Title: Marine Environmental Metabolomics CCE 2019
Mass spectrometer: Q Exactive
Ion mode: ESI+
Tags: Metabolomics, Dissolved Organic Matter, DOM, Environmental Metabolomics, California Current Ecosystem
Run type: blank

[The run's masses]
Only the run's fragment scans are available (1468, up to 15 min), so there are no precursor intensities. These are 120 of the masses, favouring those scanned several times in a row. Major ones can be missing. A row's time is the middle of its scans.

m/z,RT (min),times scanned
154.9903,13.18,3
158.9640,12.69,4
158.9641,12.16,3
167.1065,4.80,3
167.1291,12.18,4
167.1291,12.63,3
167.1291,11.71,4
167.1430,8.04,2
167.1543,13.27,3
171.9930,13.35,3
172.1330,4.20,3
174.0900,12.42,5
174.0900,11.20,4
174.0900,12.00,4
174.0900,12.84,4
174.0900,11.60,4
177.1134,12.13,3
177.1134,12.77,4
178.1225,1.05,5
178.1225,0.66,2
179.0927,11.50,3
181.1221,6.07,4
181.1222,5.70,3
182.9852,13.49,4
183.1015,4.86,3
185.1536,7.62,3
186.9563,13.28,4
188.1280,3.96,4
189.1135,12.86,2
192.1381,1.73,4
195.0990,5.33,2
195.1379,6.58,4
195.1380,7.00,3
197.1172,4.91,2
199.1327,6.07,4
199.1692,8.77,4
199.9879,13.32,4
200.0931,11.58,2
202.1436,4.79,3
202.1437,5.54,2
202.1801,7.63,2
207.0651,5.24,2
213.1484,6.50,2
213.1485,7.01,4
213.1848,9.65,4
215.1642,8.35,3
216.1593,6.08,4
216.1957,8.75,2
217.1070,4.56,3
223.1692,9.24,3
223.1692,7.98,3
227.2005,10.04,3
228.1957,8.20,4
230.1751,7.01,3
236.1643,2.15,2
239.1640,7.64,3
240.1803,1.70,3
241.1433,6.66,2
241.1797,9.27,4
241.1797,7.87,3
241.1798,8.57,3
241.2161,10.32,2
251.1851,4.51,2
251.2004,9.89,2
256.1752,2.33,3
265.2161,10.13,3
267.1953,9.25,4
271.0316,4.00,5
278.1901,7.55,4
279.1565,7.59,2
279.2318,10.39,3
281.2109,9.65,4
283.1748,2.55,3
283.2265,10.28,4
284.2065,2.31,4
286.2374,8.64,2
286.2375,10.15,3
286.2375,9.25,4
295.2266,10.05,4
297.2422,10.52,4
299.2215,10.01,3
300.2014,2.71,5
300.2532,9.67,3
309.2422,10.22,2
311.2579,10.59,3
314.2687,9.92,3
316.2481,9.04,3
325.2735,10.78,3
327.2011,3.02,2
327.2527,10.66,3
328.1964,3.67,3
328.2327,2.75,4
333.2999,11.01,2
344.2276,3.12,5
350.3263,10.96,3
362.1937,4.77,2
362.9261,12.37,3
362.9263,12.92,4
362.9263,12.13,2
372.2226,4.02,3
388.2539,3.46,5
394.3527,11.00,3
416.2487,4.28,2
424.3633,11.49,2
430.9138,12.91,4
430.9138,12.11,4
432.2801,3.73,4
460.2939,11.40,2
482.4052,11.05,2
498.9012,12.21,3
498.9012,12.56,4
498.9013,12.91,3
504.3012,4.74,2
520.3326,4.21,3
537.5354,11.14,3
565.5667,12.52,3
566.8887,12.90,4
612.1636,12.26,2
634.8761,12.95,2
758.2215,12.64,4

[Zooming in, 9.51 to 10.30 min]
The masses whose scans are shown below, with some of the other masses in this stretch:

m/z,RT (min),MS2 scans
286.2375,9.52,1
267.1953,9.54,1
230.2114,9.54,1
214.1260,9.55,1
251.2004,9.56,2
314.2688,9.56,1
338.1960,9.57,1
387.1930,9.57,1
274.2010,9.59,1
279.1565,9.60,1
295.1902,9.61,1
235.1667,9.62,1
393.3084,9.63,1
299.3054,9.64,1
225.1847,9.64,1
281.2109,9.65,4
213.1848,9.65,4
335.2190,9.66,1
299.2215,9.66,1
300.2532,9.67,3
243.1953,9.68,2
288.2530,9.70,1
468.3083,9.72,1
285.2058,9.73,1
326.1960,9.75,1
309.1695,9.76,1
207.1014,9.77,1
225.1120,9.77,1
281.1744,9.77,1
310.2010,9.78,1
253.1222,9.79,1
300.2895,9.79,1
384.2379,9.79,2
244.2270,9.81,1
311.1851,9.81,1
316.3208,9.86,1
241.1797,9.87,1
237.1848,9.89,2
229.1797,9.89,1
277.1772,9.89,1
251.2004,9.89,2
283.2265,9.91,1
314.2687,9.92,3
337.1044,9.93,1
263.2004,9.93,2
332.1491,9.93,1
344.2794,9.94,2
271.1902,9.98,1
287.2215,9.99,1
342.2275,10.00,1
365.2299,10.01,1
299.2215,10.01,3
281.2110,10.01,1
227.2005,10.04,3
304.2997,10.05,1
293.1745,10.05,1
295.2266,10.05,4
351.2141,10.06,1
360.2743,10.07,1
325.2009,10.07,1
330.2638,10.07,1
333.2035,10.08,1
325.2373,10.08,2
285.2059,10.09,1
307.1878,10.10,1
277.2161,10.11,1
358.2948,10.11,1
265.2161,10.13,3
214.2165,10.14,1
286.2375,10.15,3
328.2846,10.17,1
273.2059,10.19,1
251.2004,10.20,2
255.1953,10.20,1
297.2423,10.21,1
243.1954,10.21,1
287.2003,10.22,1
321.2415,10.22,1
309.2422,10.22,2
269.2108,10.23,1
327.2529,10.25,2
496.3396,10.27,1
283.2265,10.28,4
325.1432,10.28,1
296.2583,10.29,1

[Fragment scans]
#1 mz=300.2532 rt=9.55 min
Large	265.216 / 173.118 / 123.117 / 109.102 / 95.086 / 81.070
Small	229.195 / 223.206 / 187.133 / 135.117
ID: Likely formula C17H30O3 ([M+NH4]+, ion C17H34NO3+).
Peak formulas, by exact mass: 81.070 = C6H9+ | 95.086 = C7H11+ | 109.102 = C8H13+ | 123.117 = C9H15+ | 135.117 = C10H15+ | 173.118 = C9H17O3+ | 187.133 = C10H19O3+ | 223.206 = C15H27O+ | 229.195 = C17H25+ | 265.216 = C17H29O2+

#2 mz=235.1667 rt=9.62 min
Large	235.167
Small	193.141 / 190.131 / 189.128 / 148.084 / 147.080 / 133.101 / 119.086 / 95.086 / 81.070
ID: Ion formula C13H24NaO2+; adduct and structure open. Another ion of the same compound would help confirm this.

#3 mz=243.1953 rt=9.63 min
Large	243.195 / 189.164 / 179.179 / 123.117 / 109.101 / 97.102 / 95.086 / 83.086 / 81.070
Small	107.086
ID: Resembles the [M+H-H2O]+ spectrum of Brassylic acid (O=C(O)CCCCCCCCCCCC(=O)O, m/z 227.1642); the precursor differs by +CH4. Ion formula C14H27O3+. The link is tentative.
Peak formulas, by exact mass: 81.070 = C6H9+ | 83.086 = C6H11+ | 95.086 = C7H11+ | 97.102 = C7H13+ | 107.086 = C8H11+ | 109.101 = C8H13+ | 123.117 = C9H15+ | 179.179 = C13H23+ | 189.164 = C14H21+ | 243.195 = precursor

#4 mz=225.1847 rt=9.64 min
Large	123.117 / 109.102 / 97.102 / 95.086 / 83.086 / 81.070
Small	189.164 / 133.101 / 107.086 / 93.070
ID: Ion formula C14H25O2+; adduct and structure open.
Peak formulas, by exact mass: 81.070 = C6H9+ | 83.086 = C6H11+ | 93.070 = C7H9+ | 95.086 = C7H11+ | 97.102 = C7H13+ | 107.086 = C8H11+ | 109.102 = C8H13+ | 123.117 = C9H15+ | 189.164 = C14H21+

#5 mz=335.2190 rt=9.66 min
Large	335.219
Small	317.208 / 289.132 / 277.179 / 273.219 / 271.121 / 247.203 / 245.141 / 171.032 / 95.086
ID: Ion formula C18H32NaO4+; adduct and structure open. This scan alone may not settle the call.

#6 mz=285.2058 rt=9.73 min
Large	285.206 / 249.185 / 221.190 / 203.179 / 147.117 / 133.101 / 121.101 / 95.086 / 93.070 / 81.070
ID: Ion formula C16H29O4+; adduct and structure open.
Peak formulas, by exact mass: 81.070 = C6H9+ | 93.070 = C7H9+ | 95.086 = C7H11+ | 121.101 = C9H13+ | 133.101 = C10H13+ | 147.117 = C11H15+ | 203.179 = C15H23+ | 221.190 = C15H25O+ | 249.185 = C16H25O2+ | 285.206 = precursor

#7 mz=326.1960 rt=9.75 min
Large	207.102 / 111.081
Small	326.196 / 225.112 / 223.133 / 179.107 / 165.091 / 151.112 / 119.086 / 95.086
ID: Likely formula C17H24O5 ([M+NH4]+, ion C17H28NO5+).
Peak formulas, by exact mass: 95.086 = C7H11+ | 111.081 = C7H11O+ | 119.086 = C9H11+ | 151.112 = C10H15O+ | 165.091 = C10H13O2+ | 179.107 = C11H15O2+ | 207.102 = C12H15O3+ | 223.133 = C13H19O3+ | 225.112 = C12H17O4+ | 326.196 = precursor

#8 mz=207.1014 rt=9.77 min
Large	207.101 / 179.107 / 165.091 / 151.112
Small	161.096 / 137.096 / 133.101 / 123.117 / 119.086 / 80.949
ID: Ion formula C12H15O3+; adduct and structure open.
Peak formulas, by exact mass: 119.086 = C9H11+ | 123.117 = C9H15+ | 133.101 = C10H13+ | 137.096 = C9H13O+ | 151.112 = C10H15O+ | 161.096 = C11H13O+ | 165.091 = C10H13O2+ | 179.107 = C11H15O2+ | 207.101 = precursor

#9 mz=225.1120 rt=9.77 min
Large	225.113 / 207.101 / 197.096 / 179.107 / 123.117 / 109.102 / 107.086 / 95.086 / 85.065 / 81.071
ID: Likely formula C12H16O4 ([M+H]+, ion C12H17O4+).
Peak formulas, by exact mass: 81.071 = C6H9+ | 85.065 = C5H9O+ | 95.086 = C7H11+ | 107.086 = C8H11+ | 109.102 = C8H13+ | 123.117 = C9H15+ | 179.107 = C11H15O2+ | 207.101 = C12H15O3+ | 225.113 = precursor

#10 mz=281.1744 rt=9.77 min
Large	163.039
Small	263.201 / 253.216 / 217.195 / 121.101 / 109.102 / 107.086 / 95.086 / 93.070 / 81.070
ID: Likely formula C16H24O4 ([M+H]+, ion C16H25O4+). Some main peaks are unassigned, so the spectrum may be mixed.

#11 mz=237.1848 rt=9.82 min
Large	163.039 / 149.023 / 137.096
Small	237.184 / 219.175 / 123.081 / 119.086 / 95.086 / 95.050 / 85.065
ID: Ion formula C15H25O2+; adduct and structure open.
Peak formulas, by exact mass: 85.065 = C5H9O+ | 95.050 = C6H7O+ | 95.086 = C7H11+ | 119.086 = C9H11+ | 123.081 = C8H11O+ | 137.096 = C9H13O+ | 219.175 = C15H23O+ | 237.184 = precursor

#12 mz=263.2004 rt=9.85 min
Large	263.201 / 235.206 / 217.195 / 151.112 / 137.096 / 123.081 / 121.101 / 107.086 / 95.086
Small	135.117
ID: Ion formula C17H27O2+; adduct and structure open. Possibly formed in the source.
Peak formulas, by exact mass: 95.086 = C7H11+ | 107.086 = C8H11+ | 121.101 = C9H13+ | 123.081 = C8H11O+ | 135.117 = C10H15+ | 137.096 = C9H13O+ | 151.112 = C10H15O+ | 217.195 = C16H25+ | 235.206 = C16H27O+ | 263.201 = precursor

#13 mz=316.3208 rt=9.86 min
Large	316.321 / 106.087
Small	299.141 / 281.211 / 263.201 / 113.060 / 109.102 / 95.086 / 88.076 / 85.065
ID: Ion formula C19H42NO2+; adduct and structure open.
Peak formulas, by exact mass: 85.065 = C5H9O+ | 95.086 = C7H11+ | 109.102 = C8H13+ | 316.321 = precursor

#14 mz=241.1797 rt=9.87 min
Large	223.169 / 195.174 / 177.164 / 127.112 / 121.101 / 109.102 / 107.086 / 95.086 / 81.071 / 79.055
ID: Ion formula C14H25O3+; adduct and structure open.
Peak formulas, by exact mass: 79.055 = C6H7+ | 81.071 = C6H9+ | 95.086 = C7H11+ | 107.086 = C8H11+ | 109.102 = C8H13+ | 121.101 = C9H13+ | 127.112 = C8H15O+ | 177.164 = C13H21+ | 195.174 = C13H23O+ | 223.169 = C14H23O2+

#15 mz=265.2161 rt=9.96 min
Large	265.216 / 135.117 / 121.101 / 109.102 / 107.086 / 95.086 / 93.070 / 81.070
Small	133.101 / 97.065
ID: Ion formula C17H29O2+; adduct and structure open. Likely class: Fatty Acyls.
Peak formulas, by exact mass: 81.070 = C6H9+ | 93.070 = C7H9+ | 95.086 = C7H11+ | 97.065 = C6H9O+ | 107.086 = C8H11+ | 109.102 = C8H13+ | 121.101 = C9H13+ | 133.101 = C10H13+ | 135.117 = C10H15+ | 265.216 = precursor

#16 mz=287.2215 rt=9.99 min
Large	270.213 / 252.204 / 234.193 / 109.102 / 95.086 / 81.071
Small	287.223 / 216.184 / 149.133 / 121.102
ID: Ion formula C16H31O4+; adduct and structure open.
Peak formulas, by exact mass: 81.071 = C6H9+ | 95.086 = C7H11+ | 109.102 = C8H13+ | 121.102 = C9H13+ | 149.133 = C11H17+ | 287.223 = precursor

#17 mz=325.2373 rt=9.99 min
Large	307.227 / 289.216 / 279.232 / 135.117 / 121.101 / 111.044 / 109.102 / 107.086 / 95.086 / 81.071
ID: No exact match. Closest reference: FA 18:2;O3 ([M+H-H2O]+ 311.2217), shifted by +14.0157 (+CH2). Ion formula C19H33O4+. The formula is firmer than the structure.
Peak formulas, by exact mass: 81.071 = C6H9+ | 95.086 = C7H11+ | 107.086 = C8H11+ | 109.102 = C8H13+ | 121.101 = C9H13+ | 135.117 = C10H15+ | 289.216 = C19H29O2+ | 307.227 = C19H31O3+

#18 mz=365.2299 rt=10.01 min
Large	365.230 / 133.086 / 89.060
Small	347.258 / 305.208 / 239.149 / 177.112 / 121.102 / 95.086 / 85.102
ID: Likely formula C19H34O5 ([M+Na]+, ion C19H34NaO5+). Another ion of the same compound would help confirm this.
Peak formulas, by exact mass: 85.102 = C6H13+ | 95.086 = C7H11+ | 365.230 = precursor

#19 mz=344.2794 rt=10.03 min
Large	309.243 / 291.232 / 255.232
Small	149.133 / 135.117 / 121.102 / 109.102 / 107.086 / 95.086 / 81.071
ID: Likely formula C19H34O4 ([M+NH4]+, ion C19H38NO4+).
Peak formulas, by exact mass: 81.071 = C6H9+ | 95.086 = C7H11+ | 107.086 = C8H11+ | 109.102 = C8H13+ | 121.102 = C9H13+ | 135.117 = C10H15+ | 149.133 = C11H17+ | 255.232 = C16H31O2+ | 291.232 = C19H31O2+ | 309.243 = C19H33O3+

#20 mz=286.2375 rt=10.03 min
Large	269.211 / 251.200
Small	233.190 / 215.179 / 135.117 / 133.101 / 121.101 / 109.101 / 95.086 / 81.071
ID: Likely formula C16H28O3 ([M+NH4]+, ion C16H32NO3+).
Peak formulas, by exact mass: 81.071 = C6H9+ | 95.086 = C7H11+ | 109.101 = C8H13+ | 121.101 = C9H13+ | 133.101 = C10H13+ | 135.117 = C10H15+ | 215.179 = C16H23+ | 233.190 = C16H25O+ | 251.200 = C16H27O2+ | 269.211 = C16H29O3+

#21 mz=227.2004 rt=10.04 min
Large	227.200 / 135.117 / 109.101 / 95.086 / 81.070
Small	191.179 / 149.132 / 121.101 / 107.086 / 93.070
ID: Likely formula C14H26O2 ([M+H]+, ion C14H27O2+).
Possible structures for C14H26O2 [M+H]+ (probability): 14-hydroxytetradec-9-en-2-one, CC(=O)CCCCCCC=CCCCCO, p=26% | not listed, p=74%
Peak formulas, by exact mass: 81.070 = C6H9+ | 93.070 = C7H9+ | 95.086 = C7H11+ | 107.086 = C8H11+ | 109.101 = C8H13+ | 121.101 = C9H13+ | 149.132 = C11H17+ | 191.179 = C14H23+ | 227.200 = precursor

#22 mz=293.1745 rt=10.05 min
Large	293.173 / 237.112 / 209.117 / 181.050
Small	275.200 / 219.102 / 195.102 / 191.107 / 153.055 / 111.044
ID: Likely formula C17H24O4 ([M+H]+, ion C17H25O4+).
Peak formulas, by exact mass: 111.044 = C6H7O2+ | 153.055 = C8H9O3+ | 181.050 = C9H9O4+ | 191.107 = C12H15O2+ | 195.102 = C11H15O3+ | 209.117 = C12H17O3+ | 219.102 = C13H15O3+ | 237.112 = C13H17O4+ | 293.173 = precursor

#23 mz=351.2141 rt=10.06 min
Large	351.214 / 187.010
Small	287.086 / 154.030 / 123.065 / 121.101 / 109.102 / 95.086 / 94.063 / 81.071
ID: Ion formula C18H32NaO5+; adduct and structure open. Another ion of the same compound would help confirm this. Some main peaks are unassigned, so the spectrum may be mixed.

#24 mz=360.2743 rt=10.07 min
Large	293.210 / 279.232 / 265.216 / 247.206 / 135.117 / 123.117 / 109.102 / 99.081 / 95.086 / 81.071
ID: Comes out with scan 18, and together they fit one molecule, C19H34O5, as [M+Na]+ there and [M+NH4]+ here. So this ion is probably C19H38NO5+.
Peak formulas, by exact mass: 81.071 = C6H9+ | 95.086 = C7H11+ | 99.081 = C6H11O+ | 109.102 = C8H13+ | 123.117 = C9H15+ | 135.117 = C10H15+ | 247.206 = C17H27O+ | 265.216 = C17H29O2+ | 279.232 = C18H31O2+

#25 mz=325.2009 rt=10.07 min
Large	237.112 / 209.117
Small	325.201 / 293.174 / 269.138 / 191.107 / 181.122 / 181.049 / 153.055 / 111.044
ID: Likely formula C18H28O5 ([M+H]+, ion C18H29O5+).
Peak formulas, by exact mass: 111.044 = C6H7O2+ | 153.055 = C8H9O3+ | 181.049 = C9H9O4+ | 191.107 = C12H15O2+ | 209.117 = C12H17O3+ | 237.112 = C13H17O4+ | 325.201 = precursor

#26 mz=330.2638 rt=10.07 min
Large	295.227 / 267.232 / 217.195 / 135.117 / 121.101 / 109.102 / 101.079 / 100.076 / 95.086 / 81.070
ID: Ion formula C18H36NO4+; adduct and structure open.
Peak formulas, by exact mass: 81.070 = C6H9+ | 95.086 = C7H11+ | 109.102 = C8H13+ | 121.101 = C9H13+ | 135.117 = C10H15+ | 217.195 = C16H25+ | 267.232 = C17H31O2+ | 295.227 = C18H31O3+

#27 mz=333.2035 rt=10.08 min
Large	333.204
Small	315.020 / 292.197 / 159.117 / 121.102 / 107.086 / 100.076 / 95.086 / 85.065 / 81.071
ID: Ion formula C18H30NaO4+; adduct and structure open. Another ion of the same compound would help confirm this.
Peak formulas, by exact mass: 81.071 = C6H9+ | 85.065 = C5H9O+ | 95.086 = C7H11+ | 107.086 = C8H11+ | 121.102 = C9H13+ | 159.117 = C12H15+ | 333.204 = precursor

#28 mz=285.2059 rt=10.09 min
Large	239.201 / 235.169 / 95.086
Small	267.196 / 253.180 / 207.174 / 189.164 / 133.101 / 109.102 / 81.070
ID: Likely formula C16H28O4 ([M+H]+, ion C16H29O4+).
Peak formulas, by exact mass: 81.070 = C6H9+ | 95.086 = C7H11+ | 109.102 = C8H13+ | 133.101 = C10H13+ | 189.164 = C14H21+ | 207.174 = C14H23O+ | 235.169 = C15H23O2+ | 239.201 = C15H27O2+ | 267.196 = C16H27O3+

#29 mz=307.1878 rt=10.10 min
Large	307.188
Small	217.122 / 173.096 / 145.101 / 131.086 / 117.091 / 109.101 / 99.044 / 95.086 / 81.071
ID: Appears at about the same time as scan 28, and the two masses fit one molecule, C16H28O4, as [M+H]+ there and [M+Na]+ here. So this ion is probably C16H28NaO4+.
Peak formulas, by exact mass: 81.071 = C6H9+ | 95.086 = C7H11+ | 99.044 = C5H7O2+ | 109.101 = C8H13+ | 117.091 = C6H13O2+ | 131.086 = C10H11+ | 145.101 = C11H13+ | 307.188 = precursor

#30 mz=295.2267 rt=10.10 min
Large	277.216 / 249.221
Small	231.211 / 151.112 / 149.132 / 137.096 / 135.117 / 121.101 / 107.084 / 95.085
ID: Likely formula C18H30O3 ([M+H]+, ion C18H31O3+).
Possible structures for C18H30O3 [M+H]+ (probability): 13-(3-oxocyclopenten-1-yl)tridecanoic acid, O=C(O)CCCCCCCCCCCCC1=CC(=O)CC1, p=8% | CCCCCC1=C(CCCCCCCC(=O)O)CCC1=O (in silico), p=4% | 8-((1R,5S)-2-oxo-5-pentylcyclopent-3-en-1-yl)octanoic acid, CCCCCC1C=CC(=O)C1CCCCCCCC(=O)O, p=4% | not listed, p=84%
Peak formulas, by exact mass: 121.101 = C9H13+ | 135.117 = C10H15+ | 137.096 = C9H13O+ | 149.132 = C11H17+ | 151.112 = C10H15O+ | 231.211 = C17H27+ | 249.221 = C17H29O+ | 277.216 = C18H29O2+

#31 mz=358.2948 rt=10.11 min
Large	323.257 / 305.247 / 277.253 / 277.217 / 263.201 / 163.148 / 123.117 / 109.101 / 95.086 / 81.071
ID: Likely formula C20H36O4 ([M+NH4]+, ion C20H40NO4+).
Peak formulas, by exact mass: 81.071 = C6H9+ | 95.086 = C7H11+ | 109.101 = C8H13+ | 123.117 = C9H15+ | 163.148 = C12H19+ | 263.201 = C17H27O2+ | 277.217 = C18H29O2+ | 277.253 = C19H33O+

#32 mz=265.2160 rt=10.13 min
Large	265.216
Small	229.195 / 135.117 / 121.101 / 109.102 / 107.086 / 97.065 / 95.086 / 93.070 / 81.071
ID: Ion formula C17H29O2+; adduct and structure open.
Peak formulas, by exact mass: 81.071 = C6H9+ | 93.070 = C7H9+ | 95.086 = C7H11+ | 97.065 = C6H9O+ | 107.086 = C8H11+ | 109.102 = C8H13+ | 121.101 = C9H13+ | 135.117 = C10H15+ | 229.195 = C17H25+ | 265.216 = precursor

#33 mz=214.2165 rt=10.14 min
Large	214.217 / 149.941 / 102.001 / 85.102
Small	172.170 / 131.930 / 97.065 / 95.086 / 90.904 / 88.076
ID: Best ion formula, uncertain: C13H28NO+.

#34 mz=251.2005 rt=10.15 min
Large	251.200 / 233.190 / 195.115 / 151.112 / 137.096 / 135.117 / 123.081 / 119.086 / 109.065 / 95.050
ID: Appears at about the same time as scan 20, and the two masses fit one molecule, C16H28O3, as [M+NH4]+ there and [M+H-H2O]+ here. That would make the ion C16H27O2+.
Peak formulas, by exact mass: 95.050 = C6H7O+ | 109.065 = C7H9O+ | 119.086 = C9H11+ | 123.081 = C8H11O+ | 135.117 = C10H15+ | 137.096 = C9H13O+ | 151.112 = C10H15O+ | 233.190 = C16H25O+ | 251.200 = precursor

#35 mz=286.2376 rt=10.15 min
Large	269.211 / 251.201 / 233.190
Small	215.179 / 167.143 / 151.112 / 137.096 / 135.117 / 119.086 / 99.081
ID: Likely formula C16H28O3 ([M+NH4]+, ion C16H32NO3+).
Peak formulas, by exact mass: 99.081 = C6H11O+ | 119.086 = C9H11+ | 135.117 = C10H15+ | 137.096 = C9H13O+ | 151.112 = C10H15O+ | 167.143 = C11H19O+ | 215.179 = C16H23+ | 233.190 = C16H25O+ | 251.201 = C16H27O2+ | 269.211 = C16H29O3+

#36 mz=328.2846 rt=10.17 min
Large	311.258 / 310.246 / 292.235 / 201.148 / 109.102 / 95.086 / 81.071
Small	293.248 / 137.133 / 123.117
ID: Likely formula C19H34O3 ([M+NH4]+, ion C19H38NO3+).
Peak formulas, by exact mass: 81.071 = C6H9+ | 95.086 = C7H11+ | 109.102 = C8H13+ | 123.117 = C9H15+ | 137.133 = C10H17+ | 201.148 = C11H21O3+ | 293.248 = C19H33O2+

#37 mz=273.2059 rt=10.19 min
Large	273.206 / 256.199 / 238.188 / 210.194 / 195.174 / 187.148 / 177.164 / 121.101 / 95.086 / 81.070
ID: Ion formula C15H29O4+; adduct and structure open.
Peak formulas, by exact mass: 81.070 = C6H9+ | 95.086 = C7H11+ | 121.101 = C9H13+ | 177.164 = C13H21+ | 187.148 = C14H19+ | 195.174 = C13H23O+ | 273.206 = precursor

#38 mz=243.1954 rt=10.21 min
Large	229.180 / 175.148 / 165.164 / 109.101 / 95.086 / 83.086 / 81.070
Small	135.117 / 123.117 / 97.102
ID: Likely formula C14H26O3 ([M+H]+, ion C14H27O3+).
Possible structures for C14H26O3 [M+H]+ (probability): methyl 11-oxotridecanoate, CCC(=O)CCCCCCCCCC(=O)OC, p=14% | not listed, p=86%
Peak formulas, by exact mass: 81.070 = C6H9+ | 83.086 = C6H11+ | 95.086 = C7H11+ | 97.102 = C7H13+ | 109.101 = C8H13+ | 123.117 = C9H15+ | 165.164 = C12H21+ | 175.148 = C13H19+ | 229.180 = C13H25O3+

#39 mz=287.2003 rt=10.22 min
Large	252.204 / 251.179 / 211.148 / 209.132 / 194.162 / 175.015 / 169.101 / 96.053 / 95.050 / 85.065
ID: Likely formula C19H26O2 ([M+H]+, ion C19H27O2+).
Possible structures for C19H26O2 [M+H]+ (probability): CC12CCC3C(=CC=C4CC(O)CCC43C)C1CCC2=O, p=21% | not listed, p=79%
Peak formulas, by exact mass: 85.065 = C5H9O+ | 95.050 = C6H7O+ | 169.101 = C13H13+ | 209.132 = C16H17+ | 211.148 = C16H19+ | 251.179 = C19H23+

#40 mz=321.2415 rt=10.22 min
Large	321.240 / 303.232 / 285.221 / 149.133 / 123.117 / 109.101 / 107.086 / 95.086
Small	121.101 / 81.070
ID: Formula C20H32O3, ion [M+H]+. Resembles 6-Oxocativic acid (CC1=CC(=O)C2C(C)(C)CCCC2(C)C1CCC(C)CC(=O)O) but not peak for peak; possibly an isomer. Alternative with the same formula: CC1=C(CCC(C)CC(=O)O)C2(C)CCCC(C)(C)C2C(=O)C1.
Peak formulas, by exact mass: 81.070 = C6H9+ | 95.086 = C7H11+ | 107.086 = C8H11+ | 109.101 = C8H13+ | 121.101 = C9H13+ | 123.117 = C9H15+ | 149.133 = C11H17+ | 303.232 = C20H31O2+ | 321.240 = precursor

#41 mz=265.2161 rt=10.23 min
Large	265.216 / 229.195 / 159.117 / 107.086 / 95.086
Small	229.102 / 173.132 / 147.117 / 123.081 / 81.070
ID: Ion formula C17H29O2+; adduct and structure open.
Peak formulas, by exact mass: 81.070 = C6H9+ | 95.086 = C7H11+ | 107.086 = C8H11+ | 123.081 = C8H11O+ | 147.117 = C11H15+ | 229.195 = C17H25+ | 265.216 = precursor

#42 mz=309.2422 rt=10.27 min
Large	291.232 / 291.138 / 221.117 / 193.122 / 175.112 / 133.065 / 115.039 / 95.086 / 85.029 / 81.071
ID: Best ion formula, uncertain: C19H33O3+.
Peak formulas, by exact mass: 81.071 = C6H9+ | 85.029 = C4H5O2+ | 95.086 = C7H11+ | 115.039 = C5H7O3+ | 133.065 = C9H9O+ | 193.122 = C12H17O2+

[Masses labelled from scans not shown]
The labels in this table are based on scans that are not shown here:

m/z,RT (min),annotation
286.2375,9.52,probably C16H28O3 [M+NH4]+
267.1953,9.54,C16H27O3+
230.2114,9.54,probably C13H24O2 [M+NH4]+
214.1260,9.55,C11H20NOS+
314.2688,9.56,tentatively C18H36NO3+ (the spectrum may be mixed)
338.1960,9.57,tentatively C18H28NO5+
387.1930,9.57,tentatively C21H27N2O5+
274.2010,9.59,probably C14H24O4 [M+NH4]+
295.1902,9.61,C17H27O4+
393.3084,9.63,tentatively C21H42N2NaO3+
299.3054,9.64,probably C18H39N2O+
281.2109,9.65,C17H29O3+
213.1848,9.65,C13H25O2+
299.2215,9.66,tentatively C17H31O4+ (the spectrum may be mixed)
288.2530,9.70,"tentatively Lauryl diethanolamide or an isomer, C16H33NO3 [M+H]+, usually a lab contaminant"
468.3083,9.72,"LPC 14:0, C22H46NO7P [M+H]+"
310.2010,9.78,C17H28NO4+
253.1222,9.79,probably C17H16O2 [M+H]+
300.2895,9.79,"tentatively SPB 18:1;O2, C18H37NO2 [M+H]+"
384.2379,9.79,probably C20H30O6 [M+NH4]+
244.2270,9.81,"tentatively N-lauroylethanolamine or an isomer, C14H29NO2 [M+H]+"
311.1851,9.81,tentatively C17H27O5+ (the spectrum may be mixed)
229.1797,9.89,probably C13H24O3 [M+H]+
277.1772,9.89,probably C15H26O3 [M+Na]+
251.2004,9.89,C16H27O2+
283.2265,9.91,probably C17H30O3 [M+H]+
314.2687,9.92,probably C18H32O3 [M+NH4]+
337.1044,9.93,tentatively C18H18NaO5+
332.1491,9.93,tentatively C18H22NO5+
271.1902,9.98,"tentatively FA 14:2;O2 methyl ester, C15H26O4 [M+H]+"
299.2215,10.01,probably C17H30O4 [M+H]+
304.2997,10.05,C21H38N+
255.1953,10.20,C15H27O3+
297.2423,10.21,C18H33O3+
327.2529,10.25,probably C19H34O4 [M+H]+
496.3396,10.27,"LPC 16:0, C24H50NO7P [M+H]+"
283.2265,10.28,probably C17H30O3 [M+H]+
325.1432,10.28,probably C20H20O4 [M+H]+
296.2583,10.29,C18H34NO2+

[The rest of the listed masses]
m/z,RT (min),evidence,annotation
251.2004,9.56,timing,probably [M+H-H2O]+ of the molecule that gives 286.2375 (C16H28O3)
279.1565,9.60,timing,probably [M+Na]+ of the molecule that gives 274.2010 (C14H24O4)
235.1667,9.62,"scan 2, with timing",probably [M+Na]+ of the molecule that gives 230.2114 (C13H24O2)
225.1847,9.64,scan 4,C14H25O2+
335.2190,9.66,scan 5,probably C18H32NaO4+
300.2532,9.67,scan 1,probably C17H30O3 [M+NH4]+
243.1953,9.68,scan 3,C14H27O3+
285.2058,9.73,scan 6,C16H29O4+
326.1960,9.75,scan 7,probably C17H24O5 [M+NH4]+
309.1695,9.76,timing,probably [M+H]+ of the molecule that gives 326.1960 (C17H24O5)
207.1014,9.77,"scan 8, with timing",probably [M+H-H2O]+ of the molecule that gives 225.1120 (C12H16O4)
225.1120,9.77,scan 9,probably C12H16O4 [M+H]+
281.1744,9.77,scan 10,probably C16H24O4 [M+H]+ (the spectrum may be mixed)
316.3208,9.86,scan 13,C19H42NO2+
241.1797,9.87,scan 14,C14H25O3+
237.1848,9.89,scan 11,C15H25O2+
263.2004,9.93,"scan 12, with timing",probably [M+H-2H2O]+ of the molecule that gives 299.2215 (C17H30O4)
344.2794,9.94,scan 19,probably C19H34O4 [M+NH4]+
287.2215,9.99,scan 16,C16H31O4+
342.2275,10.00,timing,probably [M+NH4]+ of the molecule that gives 325.2009 (C18H28O5)
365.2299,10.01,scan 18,probably C19H34O5 [M+Na]+
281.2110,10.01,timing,probably [M+H-H2O]+ of the molecule that gives 299.2215 (C17H30O4)
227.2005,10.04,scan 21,probably C14H26O2 [M+H]+
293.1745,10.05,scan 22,probably C17H24O4 [M+H]+
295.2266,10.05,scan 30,probably C18H30O3 [M+H]+
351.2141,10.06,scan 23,probably C18H32NaO5+ (the spectrum may be mixed)
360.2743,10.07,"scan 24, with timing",probably [M+NH4]+ of the molecule that gives 365.2299 (C19H34O5)
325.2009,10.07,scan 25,probably C18H28O5 [M+H]+
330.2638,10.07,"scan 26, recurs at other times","C18H36NO4+ (perhaps background, or a peak's tail)"
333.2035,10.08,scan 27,probably C18H30NaO4+
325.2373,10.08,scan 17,C19H33O4+
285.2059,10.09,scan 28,probably C16H28O4 [M+H]+
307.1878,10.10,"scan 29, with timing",probably [M+Na]+ of the molecule that gives 285.2059 (C16H28O4)
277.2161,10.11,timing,probably [M+H-H2O]+ of the molecule that gives 295.2266 (C18H30O3)
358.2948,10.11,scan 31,probably C20H36O4 [M+NH4]+
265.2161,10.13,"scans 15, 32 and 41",C17H29O2+
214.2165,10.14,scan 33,tentatively C13H28NO+
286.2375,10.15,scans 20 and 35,probably C16H28O3 [M+NH4]+
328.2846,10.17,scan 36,probably C19H34O3 [M+NH4]+
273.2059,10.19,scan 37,C15H29O4+
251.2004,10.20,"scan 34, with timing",probably [M+H-H2O]+ of the molecule that gives 286.2375 (C16H28O3)
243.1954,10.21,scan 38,probably C14H26O3 [M+H]+
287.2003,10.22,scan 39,probably C19H26O2 [M+H]+
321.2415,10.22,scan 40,"tentatively 6-Oxocativic acid or an isomer, C20H32O3 [M+H]+"
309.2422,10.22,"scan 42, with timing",probably [M+H-H2O]+ of the molecule that gives 327.2529 (C19H34O4)
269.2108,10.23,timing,probably [M+H]+ of the molecule that gives 286.2375 (C16H28O3)

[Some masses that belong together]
- At 9.52 min, 2 masses probably come from one molecule, C16H28O3: 286.2375 [M+NH4]+ and 251.2004 [M+H-H2O]+.
- At 9.54 min, 2 masses probably come from one molecule, C13H24O2: 230.2114 [M+NH4]+ and 235.1667 [M+Na]+.
- At 9.59 min, 2 masses probably come from one molecule, C14H24O4: 274.2010 [M+NH4]+ and 279.1565 [M+Na]+.
- At 9.75 min, 2 masses probably come from one molecule, C17H24O5: 326.1960 [M+NH4]+ and 309.1695 [M+H]+.
- At 9.77 min, 2 masses probably come from one molecule, C12H16O4: 225.1120 [M+H]+ and 207.1014 [M+H-H2O]+.
- At 10.01 min, 2 masses probably come from one molecule, C19H34O5: 365.2299 [M+Na]+ and 360.2743 [M+NH4]+.
- At 10.01 min, 3 masses probably come from one molecule, C17H30O4: 299.2215 [M+H]+, 281.2110 [M+H-H2O]+ and 263.2004 [M+H-2H2O]+.
- At 10.05 min, 2 masses probably come from one molecule, C18H30O3: 295.2266 [M+H]+ and 277.2161 [M+H-H2O]+.
- At 10.07 min, 2 masses probably come from one molecule, C18H28O5: 325.2009 [M+H]+ and 342.2275 [M+NH4]+.
- At 10.09 min, 2 masses probably come from one molecule, C16H28O4: 285.2059 [M+H]+ and 307.1878 [M+Na]+.
- At 10.15 min, 3 masses probably come from one molecule, C16H28O3: 286.2375 [M+NH4]+, 269.2108 [M+H]+ and 251.2004 [M+H-H2O]+.
- At 10.25 min, 2 masses probably come from one molecule, C19H34O4: 327.2529 [M+H]+ and 309.2422 [M+H-H2O]+.